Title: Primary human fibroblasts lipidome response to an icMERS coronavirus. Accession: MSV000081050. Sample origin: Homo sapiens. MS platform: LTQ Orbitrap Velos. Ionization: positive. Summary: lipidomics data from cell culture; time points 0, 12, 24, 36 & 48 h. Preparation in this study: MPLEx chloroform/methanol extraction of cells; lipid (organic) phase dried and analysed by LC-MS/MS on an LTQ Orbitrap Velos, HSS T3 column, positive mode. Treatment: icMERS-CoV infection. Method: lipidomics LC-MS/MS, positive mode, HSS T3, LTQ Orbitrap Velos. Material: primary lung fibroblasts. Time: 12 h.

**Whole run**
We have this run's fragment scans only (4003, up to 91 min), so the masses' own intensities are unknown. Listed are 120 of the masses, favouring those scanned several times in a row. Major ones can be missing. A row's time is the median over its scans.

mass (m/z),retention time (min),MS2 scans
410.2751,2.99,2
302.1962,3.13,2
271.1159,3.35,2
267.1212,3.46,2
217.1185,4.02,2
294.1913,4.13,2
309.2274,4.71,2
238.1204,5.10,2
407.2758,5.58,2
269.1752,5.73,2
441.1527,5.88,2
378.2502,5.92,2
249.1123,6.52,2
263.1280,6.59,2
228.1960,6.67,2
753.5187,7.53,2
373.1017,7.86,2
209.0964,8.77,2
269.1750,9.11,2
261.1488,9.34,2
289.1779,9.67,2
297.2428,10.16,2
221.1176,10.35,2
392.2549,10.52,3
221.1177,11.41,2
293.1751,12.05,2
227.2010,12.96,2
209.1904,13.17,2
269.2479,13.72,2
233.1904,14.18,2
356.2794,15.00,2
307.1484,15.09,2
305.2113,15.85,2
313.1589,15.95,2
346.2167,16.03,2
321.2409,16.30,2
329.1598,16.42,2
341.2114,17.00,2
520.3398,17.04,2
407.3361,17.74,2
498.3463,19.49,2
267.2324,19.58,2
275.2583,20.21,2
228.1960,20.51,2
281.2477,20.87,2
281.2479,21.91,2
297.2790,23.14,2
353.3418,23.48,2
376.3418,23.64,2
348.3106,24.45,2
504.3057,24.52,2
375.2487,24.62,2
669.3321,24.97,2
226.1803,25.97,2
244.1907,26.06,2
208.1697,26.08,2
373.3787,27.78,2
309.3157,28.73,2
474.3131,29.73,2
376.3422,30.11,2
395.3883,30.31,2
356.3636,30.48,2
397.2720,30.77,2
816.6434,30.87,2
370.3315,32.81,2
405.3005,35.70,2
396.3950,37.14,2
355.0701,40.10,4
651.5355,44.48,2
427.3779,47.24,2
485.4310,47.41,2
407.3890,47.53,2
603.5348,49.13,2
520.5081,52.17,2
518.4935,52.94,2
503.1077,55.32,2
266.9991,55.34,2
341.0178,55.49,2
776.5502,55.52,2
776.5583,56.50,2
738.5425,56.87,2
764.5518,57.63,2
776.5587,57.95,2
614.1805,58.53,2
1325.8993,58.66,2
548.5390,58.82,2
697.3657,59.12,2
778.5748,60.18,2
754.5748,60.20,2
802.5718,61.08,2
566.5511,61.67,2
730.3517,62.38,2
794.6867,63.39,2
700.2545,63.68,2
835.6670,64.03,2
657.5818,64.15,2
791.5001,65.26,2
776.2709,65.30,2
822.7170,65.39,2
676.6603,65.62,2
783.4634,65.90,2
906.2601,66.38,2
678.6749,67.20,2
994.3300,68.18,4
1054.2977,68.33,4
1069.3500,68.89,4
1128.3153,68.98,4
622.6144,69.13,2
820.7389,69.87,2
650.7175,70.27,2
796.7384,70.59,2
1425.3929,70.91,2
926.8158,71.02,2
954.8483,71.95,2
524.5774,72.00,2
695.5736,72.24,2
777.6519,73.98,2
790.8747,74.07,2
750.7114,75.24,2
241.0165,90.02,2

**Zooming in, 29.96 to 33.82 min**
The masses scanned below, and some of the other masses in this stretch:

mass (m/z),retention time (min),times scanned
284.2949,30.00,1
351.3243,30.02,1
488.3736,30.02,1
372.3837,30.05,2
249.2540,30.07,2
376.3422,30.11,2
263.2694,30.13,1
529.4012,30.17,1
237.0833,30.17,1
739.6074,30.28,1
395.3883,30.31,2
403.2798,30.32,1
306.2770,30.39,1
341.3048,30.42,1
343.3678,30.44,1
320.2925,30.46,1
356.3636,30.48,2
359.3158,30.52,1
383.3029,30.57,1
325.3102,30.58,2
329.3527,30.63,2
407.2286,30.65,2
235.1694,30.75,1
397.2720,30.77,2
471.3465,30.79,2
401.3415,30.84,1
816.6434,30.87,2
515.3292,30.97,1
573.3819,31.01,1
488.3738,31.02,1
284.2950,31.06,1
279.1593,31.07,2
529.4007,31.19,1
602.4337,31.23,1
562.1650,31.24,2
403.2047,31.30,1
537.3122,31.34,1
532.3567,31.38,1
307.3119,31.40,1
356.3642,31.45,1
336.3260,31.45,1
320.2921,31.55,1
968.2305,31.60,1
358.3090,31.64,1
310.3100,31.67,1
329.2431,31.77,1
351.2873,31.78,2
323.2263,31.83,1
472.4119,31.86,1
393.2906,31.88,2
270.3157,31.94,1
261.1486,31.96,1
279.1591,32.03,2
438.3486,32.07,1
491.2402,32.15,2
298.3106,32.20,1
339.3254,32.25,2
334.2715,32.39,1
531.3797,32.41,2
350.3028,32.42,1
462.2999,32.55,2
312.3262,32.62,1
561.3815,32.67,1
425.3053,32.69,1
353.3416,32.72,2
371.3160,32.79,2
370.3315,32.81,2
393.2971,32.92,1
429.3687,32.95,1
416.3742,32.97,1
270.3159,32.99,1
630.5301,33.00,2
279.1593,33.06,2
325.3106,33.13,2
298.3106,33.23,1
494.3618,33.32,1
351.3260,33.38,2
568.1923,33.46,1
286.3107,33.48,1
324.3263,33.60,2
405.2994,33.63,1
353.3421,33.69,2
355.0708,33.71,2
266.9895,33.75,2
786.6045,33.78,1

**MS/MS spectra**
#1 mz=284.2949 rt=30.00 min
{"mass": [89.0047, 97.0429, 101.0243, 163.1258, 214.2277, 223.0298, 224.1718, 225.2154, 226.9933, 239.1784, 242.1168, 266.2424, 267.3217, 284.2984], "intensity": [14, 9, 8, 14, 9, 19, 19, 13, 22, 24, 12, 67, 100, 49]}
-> Tentative composition C18H38NO+. Much of the strong signal is not assigned to this ion.

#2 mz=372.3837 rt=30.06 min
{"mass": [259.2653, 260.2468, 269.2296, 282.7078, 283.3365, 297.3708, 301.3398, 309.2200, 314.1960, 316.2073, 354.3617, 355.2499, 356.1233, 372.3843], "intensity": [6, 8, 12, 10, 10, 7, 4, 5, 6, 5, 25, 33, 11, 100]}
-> Tentative composition C23H50NO2+.

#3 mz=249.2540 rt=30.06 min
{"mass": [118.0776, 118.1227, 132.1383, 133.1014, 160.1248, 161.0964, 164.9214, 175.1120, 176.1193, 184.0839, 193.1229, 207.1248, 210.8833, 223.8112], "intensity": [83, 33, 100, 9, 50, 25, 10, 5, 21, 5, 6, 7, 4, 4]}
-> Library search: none. Formula: undetermined. Small ions: 132.1383 C7H18NO+, 118.1227 C6H16NO+.

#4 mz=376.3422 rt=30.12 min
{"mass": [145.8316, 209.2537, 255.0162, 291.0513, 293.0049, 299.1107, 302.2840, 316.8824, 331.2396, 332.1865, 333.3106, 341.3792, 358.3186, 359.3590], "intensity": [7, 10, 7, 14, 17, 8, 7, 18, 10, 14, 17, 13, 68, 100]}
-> Tentative composition C21H46NO4+. A better scan would help confirm this. Much of the strong signal is not assigned to this ion.

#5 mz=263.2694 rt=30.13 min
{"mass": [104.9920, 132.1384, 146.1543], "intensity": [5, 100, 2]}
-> Tentative composition C14H35N2O2+.
Fragment ions: 132.1384 C7H18NO+

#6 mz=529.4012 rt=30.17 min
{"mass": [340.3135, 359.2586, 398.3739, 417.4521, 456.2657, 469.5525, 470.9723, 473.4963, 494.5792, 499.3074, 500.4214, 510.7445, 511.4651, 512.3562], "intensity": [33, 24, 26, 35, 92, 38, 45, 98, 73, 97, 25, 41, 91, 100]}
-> Tentative composition C32H53N2O4+. A better scan would help confirm this. Much of the strong signal is not assigned to this ion.

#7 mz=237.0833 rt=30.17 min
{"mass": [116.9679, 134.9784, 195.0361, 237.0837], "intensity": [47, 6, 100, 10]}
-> Likely inorganic or metal-containing ion.

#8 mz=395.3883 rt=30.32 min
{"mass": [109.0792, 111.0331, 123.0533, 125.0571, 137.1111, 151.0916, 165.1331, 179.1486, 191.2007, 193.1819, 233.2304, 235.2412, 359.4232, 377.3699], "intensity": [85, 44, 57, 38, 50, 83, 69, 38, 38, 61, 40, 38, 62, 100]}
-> Composition C26H51O2+; not identified further. A better scan would help confirm this. Much of the strong signal is not assigned to this ion.

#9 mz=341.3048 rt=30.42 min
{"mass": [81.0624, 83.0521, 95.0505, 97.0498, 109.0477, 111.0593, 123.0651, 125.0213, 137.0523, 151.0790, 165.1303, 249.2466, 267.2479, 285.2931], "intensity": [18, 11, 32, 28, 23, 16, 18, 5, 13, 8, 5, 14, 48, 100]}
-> Tentative composition C21H41O3+. A better scan would help confirm this. Much of the strong signal is not assigned to this ion.

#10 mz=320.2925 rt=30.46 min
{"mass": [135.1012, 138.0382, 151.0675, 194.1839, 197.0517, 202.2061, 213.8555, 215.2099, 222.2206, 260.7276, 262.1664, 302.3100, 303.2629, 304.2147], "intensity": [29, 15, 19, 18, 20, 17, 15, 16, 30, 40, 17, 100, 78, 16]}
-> Tentative composition C19H39NNaO+. Another ion of the same compound would help confirm this. Much of the strong signal is not assigned to this ion.

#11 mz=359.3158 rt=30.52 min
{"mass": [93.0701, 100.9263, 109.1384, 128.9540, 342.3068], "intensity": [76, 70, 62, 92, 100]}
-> Tentative composition C21H43O4+. A better scan would help confirm this.

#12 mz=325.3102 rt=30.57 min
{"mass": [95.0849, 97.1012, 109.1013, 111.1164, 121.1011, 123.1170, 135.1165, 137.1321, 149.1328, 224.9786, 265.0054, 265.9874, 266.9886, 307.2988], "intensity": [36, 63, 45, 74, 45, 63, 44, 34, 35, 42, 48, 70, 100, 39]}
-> Likely formula C21H40O2 ([M+H]+, ion C21H41O2+).
Fragment ions: 307.2988 C21H39O+ (loss of H2O) | 149.1328 C11H17+ | 137.1321 C10H17+ | 135.1165 C10H15+ | 123.1170 C9H15+ | 121.1011 C9H13+ | 111.1164 C8H15+ | 109.1013 C8H13+ | 97.1012 C7H13+ | 95.0849 C7H11+

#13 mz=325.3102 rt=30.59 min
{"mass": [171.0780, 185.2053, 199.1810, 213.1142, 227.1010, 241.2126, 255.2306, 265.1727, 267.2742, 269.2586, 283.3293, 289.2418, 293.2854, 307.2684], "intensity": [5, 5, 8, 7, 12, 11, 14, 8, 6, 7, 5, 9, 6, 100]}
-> Composition C21H41O2+; not identified further. A better scan would help confirm this. Much of the strong signal is not assigned to this ion.

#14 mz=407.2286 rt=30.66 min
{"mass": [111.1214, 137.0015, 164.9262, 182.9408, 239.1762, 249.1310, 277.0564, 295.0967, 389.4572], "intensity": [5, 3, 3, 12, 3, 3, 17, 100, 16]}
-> Composition C20H39O4S2+; not identified further. A better scan would help confirm this. Much of the strong signal is not assigned to this ion.

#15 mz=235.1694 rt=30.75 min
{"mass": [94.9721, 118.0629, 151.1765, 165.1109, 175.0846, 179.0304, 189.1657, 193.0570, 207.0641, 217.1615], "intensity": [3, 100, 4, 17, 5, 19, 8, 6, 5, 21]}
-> Composition C15H23O2+; not identified further. A better scan would help confirm this. Much of the strong signal is not assigned to this ion.

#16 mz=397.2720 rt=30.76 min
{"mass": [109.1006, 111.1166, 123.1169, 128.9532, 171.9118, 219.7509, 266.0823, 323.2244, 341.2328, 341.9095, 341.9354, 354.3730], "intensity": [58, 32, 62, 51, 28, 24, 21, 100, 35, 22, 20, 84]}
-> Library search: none. Formula: undetermined. Small ions: 123.1169 C9H15+, 111.1166 C8H15+, 109.1006 C8H13+.

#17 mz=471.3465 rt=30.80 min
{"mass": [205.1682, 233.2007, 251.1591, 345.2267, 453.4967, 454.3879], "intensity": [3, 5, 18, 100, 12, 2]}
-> Composition C30H47O4+; not identified further. A better scan would help confirm this. Much of the strong signal is not assigned to this ion.

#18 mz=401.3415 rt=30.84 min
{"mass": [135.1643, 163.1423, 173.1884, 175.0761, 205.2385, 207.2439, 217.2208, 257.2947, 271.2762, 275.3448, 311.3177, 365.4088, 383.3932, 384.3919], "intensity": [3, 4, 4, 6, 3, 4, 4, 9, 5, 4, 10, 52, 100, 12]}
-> Composition C27H45O2+; not identified further. A better scan would help confirm this. Much of the strong signal is not assigned to this ion.

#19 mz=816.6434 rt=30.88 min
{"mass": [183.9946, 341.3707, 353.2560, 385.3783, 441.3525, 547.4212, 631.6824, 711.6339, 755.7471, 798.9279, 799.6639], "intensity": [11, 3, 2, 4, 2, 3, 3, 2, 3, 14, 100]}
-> Tentative composition C42H90NO13+. A better scan would help confirm this. Much of the strong signal is not assigned to this ion.

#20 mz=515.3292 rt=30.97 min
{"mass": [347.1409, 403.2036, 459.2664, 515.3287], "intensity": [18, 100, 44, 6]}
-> Likely formula C31H47O4P ([M+H]+, ion C31H48O4P+).
Fragment ions: 515.3287 precursor | 459.2664 C27H40O4P+ (loss of C4H8) | 403.2036 C23H32O4P+ | 347.1409 C19H24O4P+

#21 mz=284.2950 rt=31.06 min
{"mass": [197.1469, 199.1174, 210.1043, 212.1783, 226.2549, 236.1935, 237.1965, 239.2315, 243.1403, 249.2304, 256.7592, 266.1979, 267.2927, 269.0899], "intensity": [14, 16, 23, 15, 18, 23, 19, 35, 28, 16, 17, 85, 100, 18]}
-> Composition C18H38NO+; not identified further.

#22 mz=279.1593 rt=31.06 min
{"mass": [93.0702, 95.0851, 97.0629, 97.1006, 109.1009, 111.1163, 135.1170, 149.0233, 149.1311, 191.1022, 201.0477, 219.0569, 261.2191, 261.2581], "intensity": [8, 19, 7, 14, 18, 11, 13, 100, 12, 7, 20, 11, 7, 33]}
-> Likely formula C16H22O4 ([M+H]+, ion C16H23O4+). Class: Benzene and substituted derivatives.
Structure candidates for C16H22O4 [M+H]+, most likely first: 11% Dibutyl phthalate, CCCCOC(=O)c1ccccc1C(=O)OCCCC | 3% Diisobutyl phthalate, CC(C)COC(=O)c1ccccc1C(=O)OCC(C)C | 86% something else
Fragment ions: 149.0233 C8H5O3+ | 135.1170 C10H15+ | 111.1163 C8H15+ | 109.1009 C8H13+ | 97.1006 C7H13+ | 95.0851 C7H11+ | 93.0702 C7H9+

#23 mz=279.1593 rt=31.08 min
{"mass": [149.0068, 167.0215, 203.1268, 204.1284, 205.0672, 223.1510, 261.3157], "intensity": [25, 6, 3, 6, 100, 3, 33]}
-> Composition C16H23O4+; not identified further. A better scan would help confirm this. Much of the strong signal is not assigned to this ion.

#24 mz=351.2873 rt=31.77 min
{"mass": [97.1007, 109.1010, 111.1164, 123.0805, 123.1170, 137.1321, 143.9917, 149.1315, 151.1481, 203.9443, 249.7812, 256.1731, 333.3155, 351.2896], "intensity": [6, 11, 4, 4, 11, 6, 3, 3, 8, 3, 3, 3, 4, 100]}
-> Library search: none. Candidate ion formulas, none certain: C20H40NaO3+ 0.10. Small ions: 151.1481 C11H19+, 137.1321 C10H17+, 123.1170 C9H15+, 123.0805 C8H11O+, 111.1164 C8H15+, 109.1010 C8H13+, 97.1007 C7H13+.

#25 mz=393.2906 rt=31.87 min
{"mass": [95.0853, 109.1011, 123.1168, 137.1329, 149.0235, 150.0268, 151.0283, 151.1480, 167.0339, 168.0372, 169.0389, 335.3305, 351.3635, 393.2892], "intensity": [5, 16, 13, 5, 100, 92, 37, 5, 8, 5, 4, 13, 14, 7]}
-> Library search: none. Formula: undetermined. Small ions: 151.1480 C11H19+, 123.1168 C9H15+, 109.1011 C8H13+.

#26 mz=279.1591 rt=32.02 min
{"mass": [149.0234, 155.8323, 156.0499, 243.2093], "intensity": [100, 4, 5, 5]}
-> Likely formula C16H22O4 ([M+H]+, ion C16H23O4+). Class: Benzene and substituted derivatives.
Fragment ions: 149.0234 C8H5O3+

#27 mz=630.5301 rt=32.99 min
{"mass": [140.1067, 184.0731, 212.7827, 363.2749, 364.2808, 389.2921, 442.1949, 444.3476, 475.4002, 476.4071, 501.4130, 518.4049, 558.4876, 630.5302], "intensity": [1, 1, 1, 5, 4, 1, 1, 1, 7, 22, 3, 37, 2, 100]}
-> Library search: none. Candidate ion formulas, none certain: C36H72NO7+ 0.82. Assuming C36H72NO7+: peaks explained: 558.4876 C36H64NO3+, 518.4049 C28H56NO7+, 501.4130 C29H57O6+, 475.4002 C27H55O6+, 363.2749 C19H39O6+.

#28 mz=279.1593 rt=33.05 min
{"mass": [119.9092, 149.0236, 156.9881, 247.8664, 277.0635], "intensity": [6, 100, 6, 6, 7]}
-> Likely formula C16H22O4 ([M+H]+, ion C16H23O4+).
Fragment ions: 149.0236 C8H5O3+

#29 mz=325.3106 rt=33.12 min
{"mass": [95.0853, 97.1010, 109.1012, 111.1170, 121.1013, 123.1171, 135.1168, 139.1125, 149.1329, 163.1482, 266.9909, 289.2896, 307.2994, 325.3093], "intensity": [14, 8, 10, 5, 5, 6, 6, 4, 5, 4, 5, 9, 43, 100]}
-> Likely formula C21H40O2 ([M+H]+, ion C21H41O2+). Class: Fatty Acyls.
Fragment ions: 325.3093 precursor | 307.2994 C21H39O+ (loss of H2O) | 289.2896 C21H37+ (loss of 2 H2O) | 163.1482 C12H19+ | 149.1329 C11H17+ | 139.1125 C9H15O+ | 135.1168 C10H15+ | 123.1171 C9H15+ | 121.1013 C9H13+ | 111.1170 C8H15+ | 109.1012 C8H13+ | 97.1010 C7H13+ | 95.0853 C7H11+

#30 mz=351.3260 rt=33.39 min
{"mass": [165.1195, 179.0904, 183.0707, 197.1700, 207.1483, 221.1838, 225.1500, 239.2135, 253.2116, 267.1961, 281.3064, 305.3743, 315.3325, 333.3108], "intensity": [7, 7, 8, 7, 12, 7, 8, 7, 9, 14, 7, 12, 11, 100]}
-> Composition C23H43O2+; not identified further. A better scan would help confirm this.

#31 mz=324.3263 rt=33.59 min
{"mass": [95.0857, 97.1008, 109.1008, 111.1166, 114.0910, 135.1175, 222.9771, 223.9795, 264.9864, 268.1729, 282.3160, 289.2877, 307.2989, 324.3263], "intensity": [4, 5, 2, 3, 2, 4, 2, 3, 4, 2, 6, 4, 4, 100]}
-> Tentatively the lipid FA 21:1 amide (C21H41NO, [M+H]+).
Fragment ions: 324.3263 precursor | 307.2989 C21H39O+ (loss of NH3) | 282.3160 C19H40N+ (loss of C2H2O) | 135.1175 C10H15+ | 114.0910 C6H12NO+ | 111.1166 C8H15+ | 109.1008 C8H13+ | 97.1008 C7H13+ | 95.0857 C7H11+

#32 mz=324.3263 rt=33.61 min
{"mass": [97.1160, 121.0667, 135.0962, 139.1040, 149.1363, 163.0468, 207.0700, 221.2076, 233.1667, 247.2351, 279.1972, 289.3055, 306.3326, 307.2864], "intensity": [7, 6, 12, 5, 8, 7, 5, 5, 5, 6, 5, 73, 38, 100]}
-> Tentative composition C21H42NO+. Much of the strong signal is not assigned to this ion.

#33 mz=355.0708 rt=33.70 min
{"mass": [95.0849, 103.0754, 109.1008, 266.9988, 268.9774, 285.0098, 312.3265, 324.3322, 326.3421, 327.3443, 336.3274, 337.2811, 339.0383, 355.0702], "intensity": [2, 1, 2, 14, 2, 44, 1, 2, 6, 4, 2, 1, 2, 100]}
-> Likely siloxane background ion.

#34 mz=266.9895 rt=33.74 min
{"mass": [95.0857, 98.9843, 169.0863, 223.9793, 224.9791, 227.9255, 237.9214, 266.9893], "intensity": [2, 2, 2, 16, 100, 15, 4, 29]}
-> Likely inorganic or metal-containing ion.

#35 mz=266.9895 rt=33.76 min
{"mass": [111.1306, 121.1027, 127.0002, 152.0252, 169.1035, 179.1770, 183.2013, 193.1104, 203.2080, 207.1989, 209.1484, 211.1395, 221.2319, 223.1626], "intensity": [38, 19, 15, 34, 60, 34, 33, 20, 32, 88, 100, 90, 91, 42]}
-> Likely inorganic or metal-containing ion. A better scan would help confirm this.

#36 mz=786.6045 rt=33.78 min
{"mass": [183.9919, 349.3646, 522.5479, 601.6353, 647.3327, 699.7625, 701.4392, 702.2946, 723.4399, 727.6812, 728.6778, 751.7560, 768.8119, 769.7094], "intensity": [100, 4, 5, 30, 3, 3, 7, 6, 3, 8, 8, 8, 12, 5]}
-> Tentative composition C44H85NO8P+. A better scan would help confirm this.
Fragment ions: 183.9919 C7H5O4P+•

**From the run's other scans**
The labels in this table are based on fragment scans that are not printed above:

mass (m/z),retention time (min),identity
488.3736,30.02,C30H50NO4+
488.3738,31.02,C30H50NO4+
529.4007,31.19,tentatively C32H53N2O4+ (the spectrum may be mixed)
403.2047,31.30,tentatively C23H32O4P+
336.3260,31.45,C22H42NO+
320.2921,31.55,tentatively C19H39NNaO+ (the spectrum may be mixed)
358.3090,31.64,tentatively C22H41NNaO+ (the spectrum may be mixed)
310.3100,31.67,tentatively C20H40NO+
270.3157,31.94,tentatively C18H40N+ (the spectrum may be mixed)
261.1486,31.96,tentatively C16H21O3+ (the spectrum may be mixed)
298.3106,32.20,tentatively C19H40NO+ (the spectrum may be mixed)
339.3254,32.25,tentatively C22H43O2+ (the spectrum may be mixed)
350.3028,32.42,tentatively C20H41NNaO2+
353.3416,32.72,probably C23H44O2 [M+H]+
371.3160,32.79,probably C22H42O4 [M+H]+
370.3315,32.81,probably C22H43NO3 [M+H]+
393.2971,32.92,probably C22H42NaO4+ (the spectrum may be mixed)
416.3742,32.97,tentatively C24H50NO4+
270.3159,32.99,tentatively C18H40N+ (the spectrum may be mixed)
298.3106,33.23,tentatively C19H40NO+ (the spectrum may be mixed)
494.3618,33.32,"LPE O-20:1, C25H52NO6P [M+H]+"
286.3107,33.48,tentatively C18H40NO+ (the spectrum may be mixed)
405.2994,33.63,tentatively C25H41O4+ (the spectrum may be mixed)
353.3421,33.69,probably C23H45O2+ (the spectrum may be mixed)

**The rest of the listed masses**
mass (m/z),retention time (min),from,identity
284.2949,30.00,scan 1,tentatively C18H38NO+ (the spectrum may be mixed)
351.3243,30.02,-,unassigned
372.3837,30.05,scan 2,tentatively C23H50NO2+
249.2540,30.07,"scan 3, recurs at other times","unassigned (perhaps background, or a peak's tail)"
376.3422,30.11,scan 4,tentatively C21H46NO4+ (the spectrum may be mixed)
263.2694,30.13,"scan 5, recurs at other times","tentatively C14H35N2O2+ (perhaps background, or a peak's tail)"
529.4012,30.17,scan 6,tentatively C32H53N2O4+ (the spectrum may be mixed)
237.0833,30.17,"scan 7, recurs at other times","probably an inorganic or metal-containing ion (perhaps background, or a peak's tail)"
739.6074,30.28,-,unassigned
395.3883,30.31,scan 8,probably C26H51O2+ (the spectrum may be mixed)
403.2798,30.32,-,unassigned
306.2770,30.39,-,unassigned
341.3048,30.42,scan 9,tentatively C21H41O3+ (the spectrum may be mixed)
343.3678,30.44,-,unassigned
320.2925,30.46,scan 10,tentatively C19H39NNaO+ (the spectrum may be mixed)
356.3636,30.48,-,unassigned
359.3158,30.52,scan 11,tentatively C21H43O4+
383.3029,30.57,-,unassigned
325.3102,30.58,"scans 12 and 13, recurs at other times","probably C21H40O2 [M+H]+ (perhaps background, or a peak's tail)"
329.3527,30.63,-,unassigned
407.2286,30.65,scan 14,probably C20H39O4S2+ (the spectrum may be mixed)
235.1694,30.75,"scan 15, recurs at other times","probably C15H23O2+ (the spectrum may be mixed) (perhaps background, or a peak's tail)"
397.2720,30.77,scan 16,unassigned
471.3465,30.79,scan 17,probably C30H47O4+ (the spectrum may be mixed)
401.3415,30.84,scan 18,probably C27H45O2+ (the spectrum may be mixed)
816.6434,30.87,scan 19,tentatively C42H90NO13+ (the spectrum may be mixed)
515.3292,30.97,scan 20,probably C31H47O4P [M+H]+
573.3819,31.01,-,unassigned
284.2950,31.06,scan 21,probably C18H38NO+
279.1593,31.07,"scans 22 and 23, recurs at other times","probably C16H22O4 [M+H]+ (perhaps background, or a peak's tail)"
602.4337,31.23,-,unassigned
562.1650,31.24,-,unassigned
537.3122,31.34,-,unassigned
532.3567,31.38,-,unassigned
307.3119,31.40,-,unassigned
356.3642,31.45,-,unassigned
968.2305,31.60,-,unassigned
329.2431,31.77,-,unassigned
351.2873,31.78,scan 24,unassigned
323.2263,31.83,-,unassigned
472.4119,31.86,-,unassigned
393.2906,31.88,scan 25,unassigned
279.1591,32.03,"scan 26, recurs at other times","probably C16H22O4 [M+H]+ (perhaps background, or a peak's tail)"
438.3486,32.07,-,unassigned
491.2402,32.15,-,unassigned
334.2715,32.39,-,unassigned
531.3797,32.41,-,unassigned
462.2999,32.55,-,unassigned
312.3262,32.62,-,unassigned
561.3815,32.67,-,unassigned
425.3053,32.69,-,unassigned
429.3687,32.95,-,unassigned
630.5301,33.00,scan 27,unassigned
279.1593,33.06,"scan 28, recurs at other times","probably C16H22O4 [M+H]+ (perhaps background, or a peak's tail)"
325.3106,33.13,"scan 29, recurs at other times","probably C21H40O2 [M+H]+ (perhaps background, or a peak's tail)"
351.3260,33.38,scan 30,probably C23H43O2+
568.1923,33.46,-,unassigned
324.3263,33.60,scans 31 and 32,"tentatively FA 21:1 amide, C21H41NO [M+H]+, usually a lab contaminant"
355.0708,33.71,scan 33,probably a siloxane background ion
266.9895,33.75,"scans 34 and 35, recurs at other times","probably an inorganic or metal-containing ion (perhaps background, or a peak's tail)"
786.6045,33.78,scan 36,tentatively C44H85NO8P+